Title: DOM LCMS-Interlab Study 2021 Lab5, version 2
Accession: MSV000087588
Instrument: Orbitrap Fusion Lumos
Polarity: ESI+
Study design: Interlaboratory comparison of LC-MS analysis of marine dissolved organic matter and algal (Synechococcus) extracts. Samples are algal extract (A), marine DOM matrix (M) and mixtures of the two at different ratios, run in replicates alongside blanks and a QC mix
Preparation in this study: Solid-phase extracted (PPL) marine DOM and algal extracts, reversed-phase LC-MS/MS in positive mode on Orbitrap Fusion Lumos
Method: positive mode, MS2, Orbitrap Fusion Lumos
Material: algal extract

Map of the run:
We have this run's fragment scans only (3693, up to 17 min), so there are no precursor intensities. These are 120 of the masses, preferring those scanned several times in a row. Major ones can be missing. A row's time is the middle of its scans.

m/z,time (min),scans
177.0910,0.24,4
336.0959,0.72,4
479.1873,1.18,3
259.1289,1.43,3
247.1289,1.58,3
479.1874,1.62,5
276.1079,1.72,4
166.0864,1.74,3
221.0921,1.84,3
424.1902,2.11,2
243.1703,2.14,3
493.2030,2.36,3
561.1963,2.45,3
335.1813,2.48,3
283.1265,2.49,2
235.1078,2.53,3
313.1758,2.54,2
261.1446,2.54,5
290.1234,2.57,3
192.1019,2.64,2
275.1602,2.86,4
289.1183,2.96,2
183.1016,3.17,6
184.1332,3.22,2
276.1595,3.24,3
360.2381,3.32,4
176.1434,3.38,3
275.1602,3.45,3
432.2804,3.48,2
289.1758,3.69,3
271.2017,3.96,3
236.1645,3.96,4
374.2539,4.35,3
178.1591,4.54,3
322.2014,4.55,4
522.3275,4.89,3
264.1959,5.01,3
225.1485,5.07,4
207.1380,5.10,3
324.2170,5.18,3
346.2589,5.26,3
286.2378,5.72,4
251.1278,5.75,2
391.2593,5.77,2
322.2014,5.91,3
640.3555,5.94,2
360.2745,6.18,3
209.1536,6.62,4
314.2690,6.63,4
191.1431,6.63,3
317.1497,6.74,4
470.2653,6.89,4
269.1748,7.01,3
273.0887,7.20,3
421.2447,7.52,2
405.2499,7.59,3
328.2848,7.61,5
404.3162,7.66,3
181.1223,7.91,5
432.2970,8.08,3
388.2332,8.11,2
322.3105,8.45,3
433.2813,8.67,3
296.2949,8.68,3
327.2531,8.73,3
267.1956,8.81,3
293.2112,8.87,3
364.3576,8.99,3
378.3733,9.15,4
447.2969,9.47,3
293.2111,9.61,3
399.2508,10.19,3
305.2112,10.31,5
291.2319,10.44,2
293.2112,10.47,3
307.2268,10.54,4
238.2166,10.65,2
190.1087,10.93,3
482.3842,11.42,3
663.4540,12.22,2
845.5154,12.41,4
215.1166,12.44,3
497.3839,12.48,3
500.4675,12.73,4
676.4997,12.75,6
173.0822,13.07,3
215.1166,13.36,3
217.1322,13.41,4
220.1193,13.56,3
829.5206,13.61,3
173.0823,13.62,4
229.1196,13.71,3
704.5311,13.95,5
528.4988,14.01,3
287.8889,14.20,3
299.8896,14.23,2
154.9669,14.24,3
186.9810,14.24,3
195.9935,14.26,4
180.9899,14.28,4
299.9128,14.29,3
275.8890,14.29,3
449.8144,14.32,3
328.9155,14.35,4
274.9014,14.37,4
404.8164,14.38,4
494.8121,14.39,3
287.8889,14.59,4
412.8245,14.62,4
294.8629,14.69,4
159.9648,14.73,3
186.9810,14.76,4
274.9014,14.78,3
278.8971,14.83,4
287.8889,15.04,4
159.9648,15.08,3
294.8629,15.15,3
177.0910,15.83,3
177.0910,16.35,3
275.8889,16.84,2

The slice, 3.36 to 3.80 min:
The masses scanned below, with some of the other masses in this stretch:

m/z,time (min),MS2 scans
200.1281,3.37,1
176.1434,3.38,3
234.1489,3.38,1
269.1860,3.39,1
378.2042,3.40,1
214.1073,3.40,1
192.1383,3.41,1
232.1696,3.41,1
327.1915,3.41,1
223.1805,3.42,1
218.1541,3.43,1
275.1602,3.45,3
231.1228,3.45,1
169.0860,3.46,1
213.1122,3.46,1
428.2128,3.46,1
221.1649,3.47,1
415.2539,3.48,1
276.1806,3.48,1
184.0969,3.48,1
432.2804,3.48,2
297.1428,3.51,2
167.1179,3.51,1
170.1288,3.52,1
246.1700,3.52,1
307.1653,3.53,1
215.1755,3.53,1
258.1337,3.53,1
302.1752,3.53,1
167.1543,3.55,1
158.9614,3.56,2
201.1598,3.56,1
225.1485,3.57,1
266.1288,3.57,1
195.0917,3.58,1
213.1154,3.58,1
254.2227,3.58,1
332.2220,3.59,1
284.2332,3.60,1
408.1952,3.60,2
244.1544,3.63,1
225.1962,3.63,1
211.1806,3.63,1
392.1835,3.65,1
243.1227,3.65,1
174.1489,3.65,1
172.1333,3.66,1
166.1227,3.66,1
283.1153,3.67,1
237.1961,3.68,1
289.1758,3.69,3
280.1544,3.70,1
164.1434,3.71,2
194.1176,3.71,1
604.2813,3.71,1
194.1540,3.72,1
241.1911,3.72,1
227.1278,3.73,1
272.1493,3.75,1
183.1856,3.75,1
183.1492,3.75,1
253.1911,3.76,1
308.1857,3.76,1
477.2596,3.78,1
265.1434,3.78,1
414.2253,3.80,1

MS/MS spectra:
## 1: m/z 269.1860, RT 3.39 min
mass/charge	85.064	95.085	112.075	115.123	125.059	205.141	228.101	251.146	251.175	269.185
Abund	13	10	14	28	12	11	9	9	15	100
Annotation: Tentative composition C14H25N2O3+. Confidence 0.60.
Peaks: 85.064: C5H9O+ | 95.085: C7H11+ | 112.075: C6H10NO+ | 115.123: C6H15N2+ | 125.059: C7H9O2+ | 251.175: C14H23N2O2+ (H2O lost) | 269.185: C14H25N2O3+ precursor

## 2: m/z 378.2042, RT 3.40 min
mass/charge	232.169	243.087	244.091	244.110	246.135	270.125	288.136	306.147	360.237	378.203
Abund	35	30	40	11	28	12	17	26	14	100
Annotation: Not annotated.

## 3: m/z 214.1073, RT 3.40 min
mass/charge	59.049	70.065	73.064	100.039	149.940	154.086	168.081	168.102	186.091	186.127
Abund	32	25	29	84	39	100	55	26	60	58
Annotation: Composition C10H16NO4+; not identified further. Confidence 0.99.
Peaks: 59.049: C3H7O+ | 70.065: C4H8N+ | 73.064: C4H9O+ | 100.039: C4H6NO2+ | 154.086: C8H12NO2+ (C2H4O2 lost) | 168.102: C9H14NO2+ (CH2O2 lost)

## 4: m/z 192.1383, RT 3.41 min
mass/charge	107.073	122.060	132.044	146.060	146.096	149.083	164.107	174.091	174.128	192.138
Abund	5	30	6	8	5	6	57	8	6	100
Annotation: Composition C12H18NO+; not identified further. Confidence 0.99.
Peaks: 122.060: C7H8NO+ (C5H10 lost) | 146.096: C10H12N+ (C2H6O lost) | 149.083: C9H11NO+• | 164.107: C10H14NO+ (C2H4 lost) | 174.128: C12H16N+ (H2O lost) | 192.138: C12H18NO+ precursor

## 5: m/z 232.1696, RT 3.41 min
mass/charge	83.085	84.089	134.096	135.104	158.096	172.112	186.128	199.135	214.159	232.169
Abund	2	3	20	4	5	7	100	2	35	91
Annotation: Composition C15H22NO+; not identified further. Confidence 1.00.
Peaks: 134.096: C9H12N+ (C6H10O lost) | 158.096: C11H12N+ (C4H10O lost) | 172.112: C12H14N+ (C3H8O lost) | 186.128: C13H16N+ (C2H6O lost) | 214.159: C15H20N+ (H2O lost) | 232.169: C15H22NO+ precursor

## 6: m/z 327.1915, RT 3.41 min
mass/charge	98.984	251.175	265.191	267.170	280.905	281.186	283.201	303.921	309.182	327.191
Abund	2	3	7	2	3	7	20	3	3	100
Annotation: Composition C16H27N2O5+; not identified further. Confidence 0.98.
Peaks: 251.175: C14H23N2O2+ (C2H4O3 lost) | 265.191: C15H25N2O2+ (CH2O3 lost) | 267.170: C14H23N2O3+ (C2H4O2 lost) | 281.186: C15H25N2O3+ (CH2O2 lost) | 283.201: C15H27N2O3+ (CO2 lost) | 327.191: C16H27N2O5+ precursor

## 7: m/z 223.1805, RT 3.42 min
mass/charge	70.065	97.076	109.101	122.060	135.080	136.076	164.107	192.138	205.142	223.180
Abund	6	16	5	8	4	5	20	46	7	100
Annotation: Tentative composition C13H23N2O+. Confidence 0.77.
Peaks: 70.065: C4H8N+ | 97.076: C5H9N2+ | 109.101: C8H13+ | 122.060: C7H8NO+ | 135.080: C9H11O+ (C4H12N2 lost) | 136.076: C8H10NO+ (C5H13N lost) | 164.107: C10H14NO+ (C3H9N lost) | 192.138: C12H18NO+ (CH5N lost) | 223.180: C13H23N2O+ precursor

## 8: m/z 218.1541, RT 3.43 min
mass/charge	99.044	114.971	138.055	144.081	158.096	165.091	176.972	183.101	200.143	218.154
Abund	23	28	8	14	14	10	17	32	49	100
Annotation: Composition C14H20NO+; not identified further.

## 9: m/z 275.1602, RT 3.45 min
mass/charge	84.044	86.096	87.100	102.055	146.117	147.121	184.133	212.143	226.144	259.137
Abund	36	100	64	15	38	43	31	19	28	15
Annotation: C12H23N2O5+; most likely C12H22N2O5 as [M+H]+. No structure assigned. Confidence 0.95.
Peaks: 84.044: C4H6NO+ | 86.096: C5H12N+ | 102.055: C4H8NO2+ | 146.117: C7H16NO2+ | 184.133: C10H18NO2+ (C2H5NO3 lost)

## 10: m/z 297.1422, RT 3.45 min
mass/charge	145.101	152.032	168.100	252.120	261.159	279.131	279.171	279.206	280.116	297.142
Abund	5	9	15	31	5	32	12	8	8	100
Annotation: Elutes with scan 9, and together they fit one molecule, C12H22N2O5, as [M+H]+ there and [M+Na]+ here. That would make the ion C12H22N2NaO5+.
Peaks: 145.101: C11H13+ | 152.032: C5H7NNaO3+ | 168.100: C7H15NNaO2+ | 252.120: C11H19NNaO4+ (CH3NO lost) | 279.131: C12H20N2NaO4+ (H2O lost) | 280.116: C12H19NNaO5+ (NH3 lost) | 297.142: C12H22N2NaO5+ precursor

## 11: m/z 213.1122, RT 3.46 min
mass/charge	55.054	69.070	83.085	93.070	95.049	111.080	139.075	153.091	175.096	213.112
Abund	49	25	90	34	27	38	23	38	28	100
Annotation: Level 4: C11H17O4+.
Peaks: 55.054: C4H7+ | 69.070: C5H9+ | 83.085: C6H11+ | 93.070: C7H9+ | 95.049: C6H7O+ | 111.080: C7H11O+ | 139.075: C8H11O2+ (C3H6O2 lost) | 153.091: C9H13O2+ (C2H4O2 lost) | 175.096: C8H15O4+ (C3H2 lost) | 213.112: C11H17O4+ precursor

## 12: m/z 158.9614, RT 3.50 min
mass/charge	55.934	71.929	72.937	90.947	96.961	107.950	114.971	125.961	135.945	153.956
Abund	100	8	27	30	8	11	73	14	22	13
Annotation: Likely salt cluster ion. Confidence 0.80.

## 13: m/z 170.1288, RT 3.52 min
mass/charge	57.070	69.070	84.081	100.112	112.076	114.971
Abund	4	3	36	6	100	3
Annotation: C8H16N3O+; most likely C8H15N3O as [M+H]+. No structure assigned. Confidence 0.75.
Peaks: 57.070: C4H9+ | 84.081: C5H10N+ (C3H6N2O lost) | 100.112: C6H14N+ (C2H2N2O lost) | 112.076: C6H10NO+ (C2H6N2 lost)

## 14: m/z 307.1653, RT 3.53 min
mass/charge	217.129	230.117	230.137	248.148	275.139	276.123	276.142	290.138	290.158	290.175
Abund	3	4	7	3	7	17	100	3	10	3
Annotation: Tentative composition C16H23N2O4+. Much of the strong signal is not assigned to this ion.

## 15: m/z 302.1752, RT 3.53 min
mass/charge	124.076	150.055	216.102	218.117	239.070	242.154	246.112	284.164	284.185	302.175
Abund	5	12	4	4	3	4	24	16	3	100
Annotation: Composition C18H24NO3+; not identified further. Confidence 1.00.
Peaks: 124.076: C7H10NO+ | 150.055: C8H8NO2+ | 216.102: C13H14NO2+ (C5H10O lost) | 218.117: C13H16NO2+ (C5H8O lost) | 242.154: C16H20NO+ (C2H4O2 lost) | 246.112: C14H16NO3+ (C4H8 lost) | 284.164: C18H22NO2+ (H2O lost) | 302.175: C18H24NO3+ precursor

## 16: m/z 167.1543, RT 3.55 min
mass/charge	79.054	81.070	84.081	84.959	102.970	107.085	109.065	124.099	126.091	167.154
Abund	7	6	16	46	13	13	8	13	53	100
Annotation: Tentative composition C10H19N2+. This spectrum alone may not be enough to confirm it.

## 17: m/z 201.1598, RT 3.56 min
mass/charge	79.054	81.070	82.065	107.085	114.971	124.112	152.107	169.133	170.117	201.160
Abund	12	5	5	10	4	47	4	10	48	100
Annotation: Composition C10H21N2O2+; not identified further. Confidence 0.99.
Peaks: 79.054: C6H7+ | 81.070: C6H9+ | 82.065: C5H8N+ | 107.085: C8H11+ | 124.112: C8H14N+ (C2H7NO2 lost) | 152.107: C9H14NO+ | 169.133: C9H17N2O+ (CH4O lost) | 170.117: C9H16NO2+ (CH5N lost) | 201.160: C10H21N2O2+ precursor

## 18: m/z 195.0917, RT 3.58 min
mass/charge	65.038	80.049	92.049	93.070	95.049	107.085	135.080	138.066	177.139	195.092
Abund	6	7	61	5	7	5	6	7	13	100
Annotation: Composition C13H11N2+; not identified further. Confidence 0.99.
Peaks: 65.038: C5H5+ | 80.049: C5H6N+ | 92.049: C6H6N+ | 195.092: C13H11N2+ precursor

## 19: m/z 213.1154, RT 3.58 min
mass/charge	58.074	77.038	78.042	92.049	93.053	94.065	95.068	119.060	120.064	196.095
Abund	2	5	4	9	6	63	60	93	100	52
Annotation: Fragments with one fitting formula: 94.065 C6H8N+, 92.049 C6H6N+.

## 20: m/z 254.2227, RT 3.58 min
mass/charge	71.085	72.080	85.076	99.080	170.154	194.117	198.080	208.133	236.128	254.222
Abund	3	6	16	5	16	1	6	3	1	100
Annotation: Ranked ion formulas (unconfirmed): C14H28N3O+, score 0.68. If C14H28N3O+: peaks explained: 170.154 C10H20NO+, 99.080 C6H11O+, 85.076 C4H9N2+, 72.080 C4H10N+, 71.085 C5H11+.

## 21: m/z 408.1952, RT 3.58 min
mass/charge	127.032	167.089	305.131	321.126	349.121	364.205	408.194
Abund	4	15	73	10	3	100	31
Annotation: Tentative composition C20H30N3O4S+. Confidence 0.85.
Peaks: 167.089: C10H15S+ | 305.131: C16H21N2O2S+ | 321.126: C16H21N2O3S+ (C4H9NO lost) | 364.205: C19H30N3O2S+ (CO2 lost) | 408.194: C20H30N3O4S+ precursor

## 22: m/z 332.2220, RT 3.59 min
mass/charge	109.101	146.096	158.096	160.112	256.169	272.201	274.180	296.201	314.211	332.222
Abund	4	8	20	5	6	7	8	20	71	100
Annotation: Composition C20H30NO3+; not identified further. Confidence 1.00.
Peaks: 109.101: C8H13+ | 146.096: C10H12N+ | 158.096: C11H12N+ | 160.112: C11H14N+ | 256.169: C17H22NO+ (C3H8O2 lost) | 272.201: C18H26NO+ (C2H4O2 lost) | 274.180: C17H24NO2+ (C3H6O lost) | 296.201: C20H26NO+ (2 H2O lost) | 314.211: C20H28NO2+ (H2O lost) | 332.222: C20H30NO3+ precursor

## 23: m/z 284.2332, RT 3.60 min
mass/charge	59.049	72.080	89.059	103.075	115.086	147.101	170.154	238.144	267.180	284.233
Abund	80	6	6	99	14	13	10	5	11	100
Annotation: Fragments with one fitting formula: 170.154 C10H20NO+, 115.086 C5H11N2O+, 103.075 C5H11O2+, 89.059 C4H9O2+, 72.080 C4H10N+, 59.049 C3H7O+. Ranked ion formulas (unconfirmed): C15H30N3O2+, score 0.36.

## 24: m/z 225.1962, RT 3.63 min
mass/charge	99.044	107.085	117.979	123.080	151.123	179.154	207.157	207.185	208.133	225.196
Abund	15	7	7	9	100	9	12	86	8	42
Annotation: C13H25N2O+; most likely C13H24N2O as [M+H]+. No structure assigned. Confidence 0.79.
Peaks: 107.085: C8H11+ | 123.080: C8H11O+ | 151.123: C9H15N2+ (C4H10O lost) | 179.154: C11H19N2+ (C2H6O lost) | 207.185: C13H23N2+ (H2O lost) | 225.196: C13H25N2O+ precursor

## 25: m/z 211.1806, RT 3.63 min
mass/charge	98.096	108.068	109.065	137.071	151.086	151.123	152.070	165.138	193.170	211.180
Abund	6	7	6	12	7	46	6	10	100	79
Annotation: C12H23N2O+; most likely C12H22N2O as [M+H]+. No structure assigned. Confidence 0.84.
Peaks: 98.096: C6H12N+ | 109.065: C7H9O+ | 151.123: C9H15N2+ (C3H8O lost) | 165.138: C10H17N2+ (C2H6O lost) | 193.170: C12H21N2+ (H2O lost) | 211.180: C12H23N2O+ precursor

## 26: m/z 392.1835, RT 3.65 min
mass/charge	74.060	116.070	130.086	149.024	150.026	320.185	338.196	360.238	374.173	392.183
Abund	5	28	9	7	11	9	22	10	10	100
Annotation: Losses from the precursor: H2O to 374.173. Fragments with one fitting formula: 130.086 C6H12NO2+, 116.070 C5H10NO2+, 74.060 C3H8NO+.

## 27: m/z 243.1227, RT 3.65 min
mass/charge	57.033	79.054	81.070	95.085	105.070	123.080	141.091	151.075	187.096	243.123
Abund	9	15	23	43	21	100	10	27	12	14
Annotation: Composition C12H19O5+; not identified further. Confidence 0.99.
Peaks: 57.033: C3H5O+ | 79.054: C6H7+ | 81.070: C6H9+ | 95.085: C7H11+ | 105.070: C8H9+ | 123.080: C8H11O+ | 141.091: C8H13O2+ | 151.075: C9H11O2+ (C3H8O3 lost) | 187.096: C9H15O4+ (C3H4O lost) | 243.123: C12H19O5+ precursor

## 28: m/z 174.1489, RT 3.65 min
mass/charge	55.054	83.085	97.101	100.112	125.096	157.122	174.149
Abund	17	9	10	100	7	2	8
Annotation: C9H20NO2+; most likely C9H19NO2 as [M+H]+. No structure assigned. Confidence 0.98.
Peaks: 55.054: C4H7+ | 83.085: C6H11+ (C3H9NO2 lost) | 97.101: C7H13+ (C2H7NO2 lost) | 100.112: C6H14N+ (C3H6O2 lost) | 125.096: C8H13O+ | 174.149: C9H20NO2+ precursor

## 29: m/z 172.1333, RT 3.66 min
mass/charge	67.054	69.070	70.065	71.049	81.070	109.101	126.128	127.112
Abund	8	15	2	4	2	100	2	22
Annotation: Composition C9H18NO2+; not identified further. Confidence 1.00.
Peaks: 67.054: C5H7+ | 69.070: C5H9+ | 71.049: C4H7O+ | 109.101: C8H13+ (CH5NO2 lost) | 127.112: C8H15O+ (CH3NO lost)

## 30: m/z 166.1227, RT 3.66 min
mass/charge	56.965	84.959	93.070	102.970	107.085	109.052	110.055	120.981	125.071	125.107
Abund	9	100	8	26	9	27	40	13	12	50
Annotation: Tentative composition C10H16NO+. Much of the strong signal is not assigned to this ion.

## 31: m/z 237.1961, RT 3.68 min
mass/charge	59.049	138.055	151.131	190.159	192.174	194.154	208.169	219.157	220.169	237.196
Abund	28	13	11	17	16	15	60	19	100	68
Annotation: Tentative composition C14H25N2O+. This ion alone may not settle the call. Confidence 0.56.
Peaks: 59.049: C3H7O+ | 190.159: C13H20N+ (CH5NO lost) | 192.174: C13H22N+ (CH3NO lost) | 194.154: C12H20NO+ (C2H5N lost) | 208.169: C13H22NO+ (CH3N lost) | 220.169: C14H22NO+ (NH3 lost) | 237.196: C14H25N2O+ precursor

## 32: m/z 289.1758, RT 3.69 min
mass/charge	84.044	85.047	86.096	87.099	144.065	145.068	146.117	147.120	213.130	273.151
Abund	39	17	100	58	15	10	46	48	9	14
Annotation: C13H25N2O5+; most likely C13H24N2O5 as [M+H]+. No structure assigned. Confidence 0.92.
Peaks: 84.044: C4H6NO+ | 86.096: C5H12N+ | 144.065: C6H10NO3+ | 146.117: C7H16NO2+

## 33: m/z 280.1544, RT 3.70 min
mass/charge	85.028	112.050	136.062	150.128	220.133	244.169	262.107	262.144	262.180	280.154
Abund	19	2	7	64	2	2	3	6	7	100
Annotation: Composition C15H22NO4+; not identified further. Confidence 0.99.
Peaks: 85.028: C4H5O2+ | 150.128: C10H16N+ | 262.144: C15H20NO3+ (H2O lost) | 280.154: C15H22NO4+ precursor

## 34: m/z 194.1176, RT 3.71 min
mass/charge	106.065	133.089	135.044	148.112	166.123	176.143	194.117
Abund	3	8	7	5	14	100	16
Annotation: C11H16NO2+; most likely C11H15NO2 as [M+H]+. No structure assigned. Much of the strong signal is not assigned to this ion.

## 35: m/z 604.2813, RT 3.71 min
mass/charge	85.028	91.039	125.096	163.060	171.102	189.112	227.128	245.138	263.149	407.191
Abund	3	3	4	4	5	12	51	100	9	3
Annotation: C24H46NO16+; most likely C24H42O16 as [M+NH4]+. No structure assigned. Confidence 0.99.
Peaks: 125.096: C8H13O+ | 171.102: C9H15O3+ | 189.112: C9H17O4+ | 227.128: C12H19O4+ | 245.138: C12H21O5+ | 263.149: C12H23O6+

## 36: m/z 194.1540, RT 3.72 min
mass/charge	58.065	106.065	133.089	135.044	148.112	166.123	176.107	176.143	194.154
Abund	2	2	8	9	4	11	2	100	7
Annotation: C12H20NO+; most likely C12H19NO as [M+H]+. No structure assigned. Confidence 0.97.
Candidates for C12H19NO [M+H]+, with the chance of each: 0.29 Etafedrine, CCN(C)C(C)C(O)c1ccccc1 | 0.06 2-(methylamino)-1-(4-propan-2-ylphenyl)ethanol, CNCC(O)c1ccc(C(C)C)cc1 | 0.03 2-(butylamino)-1-phenylethanol, CCCCNCC(O)c1ccccc1 | 0.62 something else
Peaks: 166.123: C10H16NO+ (C2H4 lost) | 176.143: C12H18N+ (H2O lost) | 194.154: C12H20NO+ precursor

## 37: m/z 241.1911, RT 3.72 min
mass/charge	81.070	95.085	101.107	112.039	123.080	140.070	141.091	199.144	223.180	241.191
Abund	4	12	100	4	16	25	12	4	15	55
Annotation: Composition C13H25N2O2+; not identified further. Confidence 0.96.
Peaks: 81.070: C6H9+ | 95.085: C7H11+ | 101.107: C5H13N2+ | 123.080: C8H11O+ | 140.070: C7H10NO2+ | 141.091: C8H13O2+ | 199.144: C10H19N2O2+ (C3H6 lost) | 223.180: C13H23N2O+ (H2O lost) | 241.191: C13H25N2O2+ precursor

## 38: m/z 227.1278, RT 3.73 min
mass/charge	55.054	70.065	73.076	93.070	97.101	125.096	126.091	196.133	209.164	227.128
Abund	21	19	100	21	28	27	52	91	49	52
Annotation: Fragments with one fitting formula: 125.096 C8H13O+, 97.101 C7H13+, 93.070 C7H9+, 73.076 C3H9N2+, 70.065 C4H8N+, 55.054 C4H7+.

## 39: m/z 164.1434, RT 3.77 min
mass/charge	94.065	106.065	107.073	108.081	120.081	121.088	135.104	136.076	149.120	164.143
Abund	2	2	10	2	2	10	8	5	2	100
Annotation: C11H18N+; most likely C11H17N as [M+H]+. No structure assigned. Confidence 0.95.
Candidates for C11H17N [M+H]+, with the chance of each: 0.45 2-butyl-5-ethylpyridine, CCCCc1ccc(CC)cn1 | 0.04 CCCCc1cncc(CC)c1 (in silico) | 0.51 something else
Peaks: 94.065: C6H8N+ (C5H10 lost) | 106.065: C7H8N+ (C4H10 lost) | 107.073: C7H9N+• | 108.081: C7H10N+ (C4H8 lost) | 120.081: C8H10N+ (C3H8 lost) | 121.088: C8H11N+• | 135.104: C9H13N+• | 149.120: C10H15N+• | 164.143: C11H18N+ precursor

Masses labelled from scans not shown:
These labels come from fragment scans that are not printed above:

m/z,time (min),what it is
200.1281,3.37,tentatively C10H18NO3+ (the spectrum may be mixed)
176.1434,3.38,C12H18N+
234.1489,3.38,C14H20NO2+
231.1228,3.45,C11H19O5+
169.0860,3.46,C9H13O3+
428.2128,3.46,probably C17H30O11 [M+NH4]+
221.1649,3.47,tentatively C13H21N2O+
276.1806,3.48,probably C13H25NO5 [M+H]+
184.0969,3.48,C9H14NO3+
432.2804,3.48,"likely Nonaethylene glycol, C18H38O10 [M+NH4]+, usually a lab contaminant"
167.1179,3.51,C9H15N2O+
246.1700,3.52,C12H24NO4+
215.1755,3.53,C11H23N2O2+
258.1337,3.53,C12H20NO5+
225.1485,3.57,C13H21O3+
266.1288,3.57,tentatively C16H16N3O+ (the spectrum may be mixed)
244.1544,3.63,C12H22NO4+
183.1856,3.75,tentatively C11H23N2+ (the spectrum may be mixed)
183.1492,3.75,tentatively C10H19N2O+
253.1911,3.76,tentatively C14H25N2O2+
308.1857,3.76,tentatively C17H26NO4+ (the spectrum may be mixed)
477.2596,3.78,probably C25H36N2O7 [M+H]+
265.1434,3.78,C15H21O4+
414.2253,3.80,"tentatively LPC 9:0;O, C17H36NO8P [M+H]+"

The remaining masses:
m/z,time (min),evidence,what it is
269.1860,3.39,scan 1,tentatively C14H25N2O3+
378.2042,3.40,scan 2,not assigned
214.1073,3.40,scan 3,C10H16NO4+
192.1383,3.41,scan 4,C12H18NO+
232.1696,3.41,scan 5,C15H22NO+
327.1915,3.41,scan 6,C16H27N2O5+
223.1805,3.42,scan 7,tentatively C13H23N2O+
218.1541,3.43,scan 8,probably C14H20NO+
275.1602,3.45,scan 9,probably C12H22N2O5 [M+H]+
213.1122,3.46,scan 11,C11H17O4+
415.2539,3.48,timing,"probably [M+H]+ of the molecule that gives 432.2804 (likely Nonaethylene glycol), usually a lab contaminant"
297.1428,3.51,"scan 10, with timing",probably [M+Na]+ of the molecule that gives 275.1602 (C12H22N2O5)
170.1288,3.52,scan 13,probably C8H15N3O [M+H]+
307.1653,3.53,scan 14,tentatively C16H23N2O4+ (the spectrum may be mixed)
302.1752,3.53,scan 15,C18H24NO3+
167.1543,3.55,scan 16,tentatively C10H19N2+
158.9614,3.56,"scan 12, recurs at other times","probably a salt cluster ion (perhaps background, or a peak's tail)"
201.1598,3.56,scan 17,C10H21N2O2+
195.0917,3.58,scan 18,C13H11N2+
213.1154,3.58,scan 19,not assigned
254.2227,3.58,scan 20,not assigned
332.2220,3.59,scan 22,C20H30NO3+
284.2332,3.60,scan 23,not assigned
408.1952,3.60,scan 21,tentatively C20H30N3O4S+
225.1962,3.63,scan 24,probably C13H24N2O [M+H]+
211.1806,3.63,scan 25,probably C12H22N2O [M+H]+
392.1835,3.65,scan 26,not assigned
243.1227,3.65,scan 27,C12H19O5+
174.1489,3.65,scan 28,probably C9H19NO2 [M+H]+
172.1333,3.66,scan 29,C9H18NO2+
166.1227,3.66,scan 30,tentatively C10H16NO+ (the spectrum may be mixed)
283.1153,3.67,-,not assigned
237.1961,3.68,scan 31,tentatively C14H25N2O+
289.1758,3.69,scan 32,probably C13H24N2O5 [M+H]+
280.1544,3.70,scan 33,C15H22NO4+
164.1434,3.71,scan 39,probably C11H17N [M+H]+
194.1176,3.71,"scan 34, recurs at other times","probably C11H15NO2 [M+H]+ (the spectrum may be mixed) (perhaps background, or a peak's tail)"
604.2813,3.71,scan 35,probably C24H42O16 [M+NH4]+
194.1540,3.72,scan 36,probably C12H19NO [M+H]+
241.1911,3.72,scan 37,C13H25N2O2+
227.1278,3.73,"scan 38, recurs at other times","not assigned (perhaps background, or a peak's tail)"
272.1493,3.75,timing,probably [M+H-NH3]+ of the molecule that gives 289.1758 (C13H24N2O5)

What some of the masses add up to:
- At 3.45 min, 2 masses probably come from one molecule, C12H22N2O5: 275.1602 [M+H]+ and 297.1428 [M+Na]+.
- At 3.48 min, 2 masses probably come from one molecule, likely Nonaethylene glycol (C18H38O10), usually a lab contaminant: 432.2804 [M+NH4]+ and 415.2539 [M+H]+.
- At 3.69 min, 2 masses probably come from one molecule, C13H24N2O5: 289.1758 [M+H]+ and 272.1493 [M+H-NH3]+.